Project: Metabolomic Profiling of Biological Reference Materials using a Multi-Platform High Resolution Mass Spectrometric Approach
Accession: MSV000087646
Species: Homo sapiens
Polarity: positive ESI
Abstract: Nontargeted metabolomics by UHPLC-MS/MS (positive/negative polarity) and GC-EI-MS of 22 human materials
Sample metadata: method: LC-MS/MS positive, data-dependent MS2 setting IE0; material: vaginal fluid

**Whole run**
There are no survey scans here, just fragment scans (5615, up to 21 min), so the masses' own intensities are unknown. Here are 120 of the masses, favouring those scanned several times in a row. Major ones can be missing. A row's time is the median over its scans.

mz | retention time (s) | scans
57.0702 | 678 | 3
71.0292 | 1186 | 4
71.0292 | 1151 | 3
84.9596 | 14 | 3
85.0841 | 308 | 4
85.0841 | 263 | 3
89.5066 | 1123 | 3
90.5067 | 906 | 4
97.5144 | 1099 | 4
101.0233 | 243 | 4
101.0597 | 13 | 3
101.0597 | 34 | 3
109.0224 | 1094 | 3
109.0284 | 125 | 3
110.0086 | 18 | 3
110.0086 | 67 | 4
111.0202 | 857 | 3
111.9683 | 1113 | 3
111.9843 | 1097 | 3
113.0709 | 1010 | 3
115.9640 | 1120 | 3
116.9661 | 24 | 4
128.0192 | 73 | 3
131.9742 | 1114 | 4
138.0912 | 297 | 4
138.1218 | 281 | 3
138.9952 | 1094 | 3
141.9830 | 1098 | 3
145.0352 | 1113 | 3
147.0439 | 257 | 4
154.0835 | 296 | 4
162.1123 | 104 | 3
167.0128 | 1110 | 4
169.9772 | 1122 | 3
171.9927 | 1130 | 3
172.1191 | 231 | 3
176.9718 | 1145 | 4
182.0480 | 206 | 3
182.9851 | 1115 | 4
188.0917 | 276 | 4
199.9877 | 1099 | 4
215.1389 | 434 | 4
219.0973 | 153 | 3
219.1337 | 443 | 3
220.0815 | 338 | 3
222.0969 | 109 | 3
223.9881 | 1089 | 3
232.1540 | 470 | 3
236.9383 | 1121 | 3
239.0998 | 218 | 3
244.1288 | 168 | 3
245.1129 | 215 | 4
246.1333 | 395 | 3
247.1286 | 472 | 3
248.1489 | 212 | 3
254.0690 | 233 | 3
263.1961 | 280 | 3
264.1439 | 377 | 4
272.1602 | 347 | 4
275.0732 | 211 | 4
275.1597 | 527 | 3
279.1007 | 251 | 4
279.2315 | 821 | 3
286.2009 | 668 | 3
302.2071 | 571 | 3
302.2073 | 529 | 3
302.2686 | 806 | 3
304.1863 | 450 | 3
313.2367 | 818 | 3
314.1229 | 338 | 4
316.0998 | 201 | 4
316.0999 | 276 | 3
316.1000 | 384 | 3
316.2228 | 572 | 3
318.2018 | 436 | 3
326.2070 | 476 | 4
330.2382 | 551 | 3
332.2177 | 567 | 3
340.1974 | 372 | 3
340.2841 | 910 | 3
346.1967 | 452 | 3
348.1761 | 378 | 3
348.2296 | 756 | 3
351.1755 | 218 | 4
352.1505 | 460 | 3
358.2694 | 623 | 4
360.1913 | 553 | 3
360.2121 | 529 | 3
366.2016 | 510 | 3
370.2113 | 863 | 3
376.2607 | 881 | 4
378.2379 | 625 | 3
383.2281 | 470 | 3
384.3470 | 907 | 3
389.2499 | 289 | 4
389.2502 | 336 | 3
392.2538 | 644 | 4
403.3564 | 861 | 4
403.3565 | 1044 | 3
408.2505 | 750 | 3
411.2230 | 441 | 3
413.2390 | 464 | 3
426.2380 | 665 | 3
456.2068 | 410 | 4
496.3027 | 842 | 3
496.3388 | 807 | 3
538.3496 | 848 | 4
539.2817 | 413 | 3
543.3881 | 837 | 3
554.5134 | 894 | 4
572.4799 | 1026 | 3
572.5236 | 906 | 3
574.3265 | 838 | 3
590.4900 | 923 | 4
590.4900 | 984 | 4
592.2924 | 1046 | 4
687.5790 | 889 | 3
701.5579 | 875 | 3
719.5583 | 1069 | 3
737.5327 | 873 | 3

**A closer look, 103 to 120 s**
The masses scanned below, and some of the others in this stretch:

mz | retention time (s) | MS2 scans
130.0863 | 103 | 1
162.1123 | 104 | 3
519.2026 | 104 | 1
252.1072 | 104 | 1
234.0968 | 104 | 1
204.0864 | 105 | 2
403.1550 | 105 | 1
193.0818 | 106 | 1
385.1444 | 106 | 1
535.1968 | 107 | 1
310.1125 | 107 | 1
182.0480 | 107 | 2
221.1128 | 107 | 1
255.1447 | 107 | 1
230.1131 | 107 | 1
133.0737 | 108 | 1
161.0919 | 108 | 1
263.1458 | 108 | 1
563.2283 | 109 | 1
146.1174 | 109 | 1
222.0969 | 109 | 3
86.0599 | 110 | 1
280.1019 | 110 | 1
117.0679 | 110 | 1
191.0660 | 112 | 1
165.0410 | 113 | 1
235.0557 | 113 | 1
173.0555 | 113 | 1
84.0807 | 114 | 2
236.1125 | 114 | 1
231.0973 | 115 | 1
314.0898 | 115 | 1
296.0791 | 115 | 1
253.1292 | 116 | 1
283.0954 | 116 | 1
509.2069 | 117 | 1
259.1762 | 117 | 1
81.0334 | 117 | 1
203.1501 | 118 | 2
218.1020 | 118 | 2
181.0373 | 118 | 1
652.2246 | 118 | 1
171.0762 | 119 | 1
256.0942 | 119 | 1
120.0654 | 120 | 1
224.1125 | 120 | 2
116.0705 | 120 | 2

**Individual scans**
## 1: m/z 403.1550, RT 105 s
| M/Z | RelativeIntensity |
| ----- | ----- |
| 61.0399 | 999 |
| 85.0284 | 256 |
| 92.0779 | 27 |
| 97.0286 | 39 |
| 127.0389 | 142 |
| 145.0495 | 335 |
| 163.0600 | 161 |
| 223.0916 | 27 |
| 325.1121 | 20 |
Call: Ion formula probably C13H27N2O12+. This ion alone may not settle the call.

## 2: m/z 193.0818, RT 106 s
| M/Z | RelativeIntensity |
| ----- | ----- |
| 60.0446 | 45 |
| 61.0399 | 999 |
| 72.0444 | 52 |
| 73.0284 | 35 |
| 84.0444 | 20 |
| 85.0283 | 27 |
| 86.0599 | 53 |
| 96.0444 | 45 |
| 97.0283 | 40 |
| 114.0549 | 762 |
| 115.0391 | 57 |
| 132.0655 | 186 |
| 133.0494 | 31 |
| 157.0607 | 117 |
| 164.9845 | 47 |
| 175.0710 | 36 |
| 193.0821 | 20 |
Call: Assigned ions: 157.0607 C6H9N2O3+, 132.0655 C5H10NO3+, 115.0391 C5H7O3+, 114.0549 C5H8NO2+. Composition C6H13N2O5+; not identified further.

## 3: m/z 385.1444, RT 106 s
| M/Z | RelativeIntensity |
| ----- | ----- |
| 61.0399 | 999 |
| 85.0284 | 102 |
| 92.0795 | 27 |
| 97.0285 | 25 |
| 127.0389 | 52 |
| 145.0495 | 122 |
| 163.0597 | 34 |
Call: Peaks explained: 145.0495 C6H9O4+, 127.0389 C6H7O3+, 85.0284 C4H5O2+. Likely formula C13H24N2O11 ([M+H]+, ion C13H25N2O11+). Class: Organooxygen compounds.
Ranked candidates for C13H24N2O11 [M+H]+: NC(=O)NC1OC(CO)C(OC2OC(CO)C(O)C(O)C2O)C(O)C1O (14%) | other (86%)

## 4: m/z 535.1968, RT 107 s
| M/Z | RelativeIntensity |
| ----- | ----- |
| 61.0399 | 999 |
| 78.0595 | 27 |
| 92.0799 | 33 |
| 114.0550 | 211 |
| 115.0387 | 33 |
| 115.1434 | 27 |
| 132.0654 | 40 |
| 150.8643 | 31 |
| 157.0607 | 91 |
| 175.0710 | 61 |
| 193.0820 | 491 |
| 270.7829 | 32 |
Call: Low-mass fragments fit 157.0607 C6H9N2O3+, 114.0550 C5H8NO2+. Candidate ion formulas, none certain: C31H27N4O5+, score 0.18. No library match.

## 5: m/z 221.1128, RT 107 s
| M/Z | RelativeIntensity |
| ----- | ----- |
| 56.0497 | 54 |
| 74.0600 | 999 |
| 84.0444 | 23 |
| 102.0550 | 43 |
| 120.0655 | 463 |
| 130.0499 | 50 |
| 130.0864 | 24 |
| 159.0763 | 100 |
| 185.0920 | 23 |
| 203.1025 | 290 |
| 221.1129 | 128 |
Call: Fragment formulas: 203.1025 C8H15N2O4+, 159.0763 C6H11N2O3+, 120.0655 C4H10NO3+, 74.0600 C3H8NO+. Composition C8H17N2O5+; not identified further.

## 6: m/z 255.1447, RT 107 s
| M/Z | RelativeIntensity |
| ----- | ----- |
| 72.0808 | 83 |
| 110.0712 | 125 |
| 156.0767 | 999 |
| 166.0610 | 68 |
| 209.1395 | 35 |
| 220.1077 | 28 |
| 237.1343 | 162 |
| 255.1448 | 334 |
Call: Mass differences fit H2O to 237.1343. Peaks explained: 237.1343 C11H17N4O2+, 156.0767 C6H10N3O2+, 110.0712 C5H8N3+. Tentatively valylhistidine, CC(C)C(N)C(=O)NC(Cc1cnc[nH]1)C(=O)O or a related isomer (C11H18N4O3, [M+H]+).
Ranked candidates for C11H18N4O3 [M+H]+: valylhistidine, CC(C)C(N)C(=O)NC(Cc1cnc[nH]1)C(=O)O (39%) | other (61%)

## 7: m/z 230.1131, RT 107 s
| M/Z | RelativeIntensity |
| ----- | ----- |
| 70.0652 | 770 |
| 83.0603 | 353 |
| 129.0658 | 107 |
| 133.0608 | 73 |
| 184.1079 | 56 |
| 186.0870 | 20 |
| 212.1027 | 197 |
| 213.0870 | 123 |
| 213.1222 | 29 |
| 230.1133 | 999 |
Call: Mass differences fit NH3 to 213.0870, H2O to 212.1027. Tentatively prolylasparagine, NC(=O)CC(NC(=O)C1CCCN1)C(=O)O or a related isomer (C9H15N3O4, [M+H]+).

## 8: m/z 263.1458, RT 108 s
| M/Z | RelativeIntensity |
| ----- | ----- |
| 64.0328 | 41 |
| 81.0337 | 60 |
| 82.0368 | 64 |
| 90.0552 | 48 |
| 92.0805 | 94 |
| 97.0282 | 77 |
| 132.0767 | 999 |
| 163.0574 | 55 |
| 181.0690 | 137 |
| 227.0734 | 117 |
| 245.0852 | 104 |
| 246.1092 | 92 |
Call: Assigned product ions: 132.0767 C4H10N3O2+, 90.0552 C3H8NO2+. Ion formula probably C8H19N6O4+.

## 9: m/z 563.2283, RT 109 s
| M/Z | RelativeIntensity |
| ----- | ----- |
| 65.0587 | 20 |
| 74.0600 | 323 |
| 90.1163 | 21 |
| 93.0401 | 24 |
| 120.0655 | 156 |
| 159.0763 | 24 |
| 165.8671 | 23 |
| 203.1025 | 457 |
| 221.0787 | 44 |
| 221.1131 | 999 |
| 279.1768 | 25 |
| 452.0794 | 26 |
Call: Low-mass fragments fit 120.0655 C4H10NO3+, 74.0600 C3H8NO+. Candidate ion formulas, none certain: C20H39N2O16+, score 0.32; C33H31N4O5+, score 0.11. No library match.

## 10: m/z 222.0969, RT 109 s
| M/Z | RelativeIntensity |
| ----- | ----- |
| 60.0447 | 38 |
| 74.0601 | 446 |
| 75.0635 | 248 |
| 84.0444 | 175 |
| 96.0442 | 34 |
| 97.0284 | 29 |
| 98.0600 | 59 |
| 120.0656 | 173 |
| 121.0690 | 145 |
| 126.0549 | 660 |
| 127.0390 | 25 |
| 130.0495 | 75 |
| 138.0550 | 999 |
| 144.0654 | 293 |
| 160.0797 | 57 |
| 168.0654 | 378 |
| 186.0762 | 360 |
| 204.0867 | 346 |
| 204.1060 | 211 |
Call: Assigned product ions: 138.0550 C7H8NO2+, 126.0549 C6H8NO2+. Likely formula C8H15NO6 ([M+H]+, ion C8H16NO6+).
Ranked candidates for C8H15NO6 [M+H]+: N-Acetyl-D-Mannosamine, CC(=O)NC(C=O)C(O)C(O)C(O)CO (11%) | N-acetylglucosamine, CC(=O)NC1C(O)OC(CO)C(O)C1O (10%) | CN(C=O)C1C(O)OC(CO)C(O)C1O (4%) | other (75%)

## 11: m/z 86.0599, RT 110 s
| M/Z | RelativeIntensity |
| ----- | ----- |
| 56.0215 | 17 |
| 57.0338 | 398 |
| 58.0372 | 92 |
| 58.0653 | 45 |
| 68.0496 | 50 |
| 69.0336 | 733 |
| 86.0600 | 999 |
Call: Fragment formulas: 69.0336 C4H5O+, 68.0496 C4H6N+, 57.0338 C3H5O+. Composition C4H8NO+; not identified further. May be an in-source fragment.

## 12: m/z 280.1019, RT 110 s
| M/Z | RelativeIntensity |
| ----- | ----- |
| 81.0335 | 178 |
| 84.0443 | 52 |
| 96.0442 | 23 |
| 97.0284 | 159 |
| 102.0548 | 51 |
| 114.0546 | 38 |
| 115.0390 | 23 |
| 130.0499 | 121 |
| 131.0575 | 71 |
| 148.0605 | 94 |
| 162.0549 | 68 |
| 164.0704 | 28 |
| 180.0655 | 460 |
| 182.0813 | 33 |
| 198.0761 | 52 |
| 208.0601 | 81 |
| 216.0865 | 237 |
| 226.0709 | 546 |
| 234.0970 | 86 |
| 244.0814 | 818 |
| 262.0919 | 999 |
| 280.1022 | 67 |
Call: Likely formula C10H17NO8 ([M+H]+, ion C10H18NO8+).
Ranked candidates for C10H17NO8 [M+H]+: O=C(O)CCC(NCC1(O)OCC(O)C1O)C(=O)O (in silico) (7%) | O=C(O)CCC(NCC(=O)C(O)C(O)CO)C(=O)O (in silico) (4%) | NC(CCC(=O)O)C(=O)OCC1OC(O)C(O)C1O (4%) | other (85%)

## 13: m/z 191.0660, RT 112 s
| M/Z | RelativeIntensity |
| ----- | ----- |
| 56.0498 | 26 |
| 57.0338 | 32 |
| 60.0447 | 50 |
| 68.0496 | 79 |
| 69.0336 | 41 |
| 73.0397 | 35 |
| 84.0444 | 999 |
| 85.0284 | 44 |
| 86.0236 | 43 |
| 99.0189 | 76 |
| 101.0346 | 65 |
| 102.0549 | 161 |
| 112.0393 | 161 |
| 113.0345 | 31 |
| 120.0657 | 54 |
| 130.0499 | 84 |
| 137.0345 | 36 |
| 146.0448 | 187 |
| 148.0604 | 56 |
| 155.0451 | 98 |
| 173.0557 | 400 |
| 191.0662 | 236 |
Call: Mass differences fit H2O to 173.0557, CH3NO to 146.0448. Peaks explained: 173.0557 C6H9N2O4+, 146.0448 C5H8NO4+, 84.0444 C4H6NO+. Tentatively 5-[(1S,2R)-1,2,3-trihydroxypropyl]imidazolidine-2,4-dione, O=C1NC(=O)C(C(O)C(O)CO)N1 or a related isomer (C6H10N2O5, [M+H]+).
Ranked candidates for C6H10N2O5 [M+H]+: 5-[(1S,2R)-1,2,3-trihydroxypropyl]imidazolidine-2,4-dione, O=C1NC(=O)C(C(O)C(O)CO)N1 (26%) | other (74%)

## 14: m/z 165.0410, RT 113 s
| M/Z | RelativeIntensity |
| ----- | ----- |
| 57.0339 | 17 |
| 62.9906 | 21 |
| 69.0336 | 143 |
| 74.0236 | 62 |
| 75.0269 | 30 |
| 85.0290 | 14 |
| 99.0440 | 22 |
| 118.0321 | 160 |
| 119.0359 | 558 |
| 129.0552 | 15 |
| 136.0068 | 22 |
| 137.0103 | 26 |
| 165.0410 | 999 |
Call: Mass differences fit CH2O2 to 119.0359. Composition C5H10NO3S+; not identified further. What was isolated is the M+1 isotope of that ion.

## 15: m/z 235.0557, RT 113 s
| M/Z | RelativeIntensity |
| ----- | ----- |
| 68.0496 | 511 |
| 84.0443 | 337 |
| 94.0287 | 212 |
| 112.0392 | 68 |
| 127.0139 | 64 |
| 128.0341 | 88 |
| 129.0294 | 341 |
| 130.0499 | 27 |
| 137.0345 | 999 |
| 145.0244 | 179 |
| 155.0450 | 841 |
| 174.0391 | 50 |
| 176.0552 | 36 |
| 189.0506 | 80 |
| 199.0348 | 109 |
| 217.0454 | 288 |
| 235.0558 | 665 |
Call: Fragments: 155.0450 C6H7N2O3+, 137.0345 C6H5N2O2+, 129.0294 C4H5N2O3+, 68.0496 C4H6N+. Likely formula C7H10N2O7 ([M+H]+, ion C7H11N2O7+).

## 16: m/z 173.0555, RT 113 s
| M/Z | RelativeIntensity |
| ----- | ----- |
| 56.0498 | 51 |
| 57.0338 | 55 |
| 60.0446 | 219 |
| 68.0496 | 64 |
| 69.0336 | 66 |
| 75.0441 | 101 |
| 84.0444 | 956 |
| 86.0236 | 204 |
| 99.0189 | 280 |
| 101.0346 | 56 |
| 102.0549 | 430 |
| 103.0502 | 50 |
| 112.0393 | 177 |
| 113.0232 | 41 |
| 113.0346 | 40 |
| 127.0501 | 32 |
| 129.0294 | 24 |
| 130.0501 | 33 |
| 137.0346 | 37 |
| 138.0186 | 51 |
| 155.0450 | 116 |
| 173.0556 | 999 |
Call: Comes out with scan 13, and together they fit one molecule, C6H10N2O5, as [M+H]+ there and [M+H-H2O]+ here. That would make the ion C6H9N2O4+.

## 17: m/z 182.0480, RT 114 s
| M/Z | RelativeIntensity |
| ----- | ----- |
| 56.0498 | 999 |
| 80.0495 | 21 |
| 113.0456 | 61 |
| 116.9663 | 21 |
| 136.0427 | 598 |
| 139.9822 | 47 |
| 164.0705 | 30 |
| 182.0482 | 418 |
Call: Fragments: 136.0427 C4H10NO2S+, 56.0498 C3H6N+. Composition C5H12NO4S+; not identified further.

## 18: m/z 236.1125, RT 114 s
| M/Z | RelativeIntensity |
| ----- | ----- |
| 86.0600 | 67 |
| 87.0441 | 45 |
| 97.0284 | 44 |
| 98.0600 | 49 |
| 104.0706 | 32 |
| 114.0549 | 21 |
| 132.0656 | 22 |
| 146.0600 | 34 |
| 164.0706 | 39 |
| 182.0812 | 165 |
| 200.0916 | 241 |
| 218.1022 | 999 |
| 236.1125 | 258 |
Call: Peaks explained: 218.1022 C9H16NO5+, 200.0916 C9H14NO4+, 182.0812 C9H12NO3+. Likely formula C9H17NO6 ([M+H]+, ion C9H18NO6+).

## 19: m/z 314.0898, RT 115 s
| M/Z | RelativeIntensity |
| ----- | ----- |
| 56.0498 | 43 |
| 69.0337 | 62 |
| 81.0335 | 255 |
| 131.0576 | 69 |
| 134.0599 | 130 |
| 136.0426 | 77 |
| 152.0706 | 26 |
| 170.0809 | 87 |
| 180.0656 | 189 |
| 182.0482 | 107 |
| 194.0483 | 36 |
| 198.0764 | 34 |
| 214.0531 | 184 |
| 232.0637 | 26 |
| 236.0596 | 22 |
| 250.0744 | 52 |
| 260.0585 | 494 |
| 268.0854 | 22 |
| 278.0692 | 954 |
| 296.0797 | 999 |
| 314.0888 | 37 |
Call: Mass differences fit H2O to 296.0797, 2 H2O to 278.0692, 3 H2O to 260.0585, C5H8O4 to 182.0482. Fragments: 296.0797 C10H18NO7S+, 278.0692 C10H16NO6S+, 260.0585 C10H14NO5S+, 214.0531 C9H12NO3S+, 180.0656 C9H10NO3+, 81.0335 C5H5O+. Ion formula probably C10H20NO8S+.

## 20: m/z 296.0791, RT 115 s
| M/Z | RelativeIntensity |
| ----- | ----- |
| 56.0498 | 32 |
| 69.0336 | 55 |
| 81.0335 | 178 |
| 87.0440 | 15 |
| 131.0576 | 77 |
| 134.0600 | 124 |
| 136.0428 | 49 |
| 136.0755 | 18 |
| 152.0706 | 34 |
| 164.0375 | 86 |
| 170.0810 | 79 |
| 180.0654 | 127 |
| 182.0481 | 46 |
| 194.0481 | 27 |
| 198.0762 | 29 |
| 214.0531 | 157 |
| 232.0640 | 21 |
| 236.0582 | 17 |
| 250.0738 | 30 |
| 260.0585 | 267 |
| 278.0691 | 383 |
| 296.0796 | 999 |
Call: Mass differences fit H2O to 278.0691, 2 H2O to 260.0585, C5H8O4 to 164.0375. Ion formula probably C10H18NO7S+. This ion alone may not settle the call.

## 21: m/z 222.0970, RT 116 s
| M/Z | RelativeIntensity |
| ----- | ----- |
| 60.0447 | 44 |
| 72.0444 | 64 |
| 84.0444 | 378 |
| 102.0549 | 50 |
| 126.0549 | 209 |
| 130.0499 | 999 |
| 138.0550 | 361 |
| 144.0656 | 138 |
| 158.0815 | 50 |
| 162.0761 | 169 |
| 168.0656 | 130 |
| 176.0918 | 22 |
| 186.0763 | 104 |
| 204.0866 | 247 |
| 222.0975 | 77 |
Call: Fragment formulas: 138.0550 C7H8NO2+, 130.0499 C5H8NO3+, 84.0444 C4H6NO+. Likely formula C8H15NO6 ([M+H]+, ion C8H16NO6+).
Ranked candidates for C8H15NO6 [M+H]+: 2-amino-5-(1,3-dihydroxypropan-2-yloxy)-5-oxopentanoic acid, NC(CCC(=O)OC(CO)CO)C(=O)O (28%) | CC(NC(CCC(=O)O)C(=O)O)C(O)O (in silico) (3%) | 2-amino-5-(2,3-dihydroxypropoxy)-5-oxopentanoic acid, NC(CCC(=O)OCC(O)CO)C(=O)O (in silico) (3%) | other (66%)

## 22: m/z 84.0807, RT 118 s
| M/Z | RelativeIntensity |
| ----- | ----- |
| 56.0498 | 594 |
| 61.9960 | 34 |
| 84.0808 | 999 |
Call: Mass differences fit C2H4 to 56.0498. Likely formula C5H9N ([M+H]+, ion C5H10N+). A better scan would help confirm this.
Ranked candidates for C5H9N [M+H]+: Pentanenitrile, CCCCC#N (28%) | 2-Methylbutyronitrile, CCC(C)C#N (6%) | 1-methyl-1-azaspiro[2.2]pentane, CN1CC12CC2 (3%) | other (63%)

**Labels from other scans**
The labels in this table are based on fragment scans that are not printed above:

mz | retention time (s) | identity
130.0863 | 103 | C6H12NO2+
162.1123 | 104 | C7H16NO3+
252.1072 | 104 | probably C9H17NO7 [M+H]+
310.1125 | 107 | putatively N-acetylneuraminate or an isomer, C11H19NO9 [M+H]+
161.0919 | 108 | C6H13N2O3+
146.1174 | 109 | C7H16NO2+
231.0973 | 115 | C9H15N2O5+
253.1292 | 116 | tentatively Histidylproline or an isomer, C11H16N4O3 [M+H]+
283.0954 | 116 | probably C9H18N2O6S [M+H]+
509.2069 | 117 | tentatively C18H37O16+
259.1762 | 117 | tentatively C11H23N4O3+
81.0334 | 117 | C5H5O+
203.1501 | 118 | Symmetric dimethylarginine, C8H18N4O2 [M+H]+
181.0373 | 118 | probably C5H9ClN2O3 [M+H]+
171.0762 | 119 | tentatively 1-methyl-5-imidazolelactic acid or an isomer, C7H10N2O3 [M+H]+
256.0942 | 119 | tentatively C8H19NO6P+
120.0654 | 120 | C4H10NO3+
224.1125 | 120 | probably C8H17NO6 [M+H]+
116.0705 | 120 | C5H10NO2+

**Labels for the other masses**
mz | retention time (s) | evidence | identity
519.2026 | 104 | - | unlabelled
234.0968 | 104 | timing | probably [M+H-H2O]+ of the molecule that gives 252.1072 (C9H17NO7)
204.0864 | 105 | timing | probably [M+H-H2O]+ of the molecule that gives 222.0969 (C8H15NO6)
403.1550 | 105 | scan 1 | tentatively C13H27N2O12+
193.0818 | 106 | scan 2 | C6H13N2O5+
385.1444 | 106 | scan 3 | probably C13H24N2O11 [M+H]+
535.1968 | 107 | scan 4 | unlabelled
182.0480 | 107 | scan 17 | C5H12NO4S+
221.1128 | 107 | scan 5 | C8H17N2O5+
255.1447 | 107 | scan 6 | tentatively valylhistidine or an isomer, C11H18N4O3 [M+H]+
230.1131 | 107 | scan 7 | tentatively prolylasparagine or an isomer, C9H15N3O4 [M+H]+
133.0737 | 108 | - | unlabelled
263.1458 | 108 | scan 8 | tentatively C8H19N6O4+
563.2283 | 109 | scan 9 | unlabelled
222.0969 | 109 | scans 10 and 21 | probably C8H15NO6 [M+H]+
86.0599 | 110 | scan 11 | C4H8NO+
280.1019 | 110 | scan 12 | probably C10H17NO8 [M+H]+
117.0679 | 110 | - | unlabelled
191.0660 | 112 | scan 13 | tentatively 5-[(1S,2R)-1,2,3-trihydroxypropyl]imidazolidine-2,4-dione or an isomer, C6H10N2O5 [M+H]+
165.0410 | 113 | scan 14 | perhaps an isotope peak of C5H10NO3S+
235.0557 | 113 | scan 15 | probably C7H10N2O7 [M+H]+
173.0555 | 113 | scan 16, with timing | probably [M+H-H2O]+ of the molecule that gives 191.0660 (C6H10N2O5)
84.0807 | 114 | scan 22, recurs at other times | probably C5H9N [M+H]+ (perhaps background, or a peak's tail)
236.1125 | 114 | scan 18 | probably C9H17NO6 [M+H]+
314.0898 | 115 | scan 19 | tentatively C10H20NO8S+
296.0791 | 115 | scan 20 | tentatively C10H18NO7S+
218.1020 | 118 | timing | probably [M+H-H2O]+ of the molecule that gives 236.1125 (C9H17NO6)
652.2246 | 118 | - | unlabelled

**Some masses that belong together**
- At 104 s, 2 masses probably come from one molecule, C9H17NO7: 252.1072 [M+H]+ and 234.0968 [M+H-H2O]+.
- At 109 s, 2 masses probably come from one molecule, C8H15NO6: 222.0969 [M+H]+ and 204.0864 [M+H-H2O]+.
- At 112 s, 2 masses probably come from one molecule, tentatively 5-[(1S,2R)-1,2,3-trihydroxypropyl]imidazolidine-2,4-dione or an isomer (C6H10N2O5): 191.0660 [M+H]+ and 173.0555 [M+H-H2O]+.
- At 114 s, 2 masses probably come from one molecule, C9H17NO6: 236.1125 [M+H]+ and 218.1020 [M+H-H2O]+.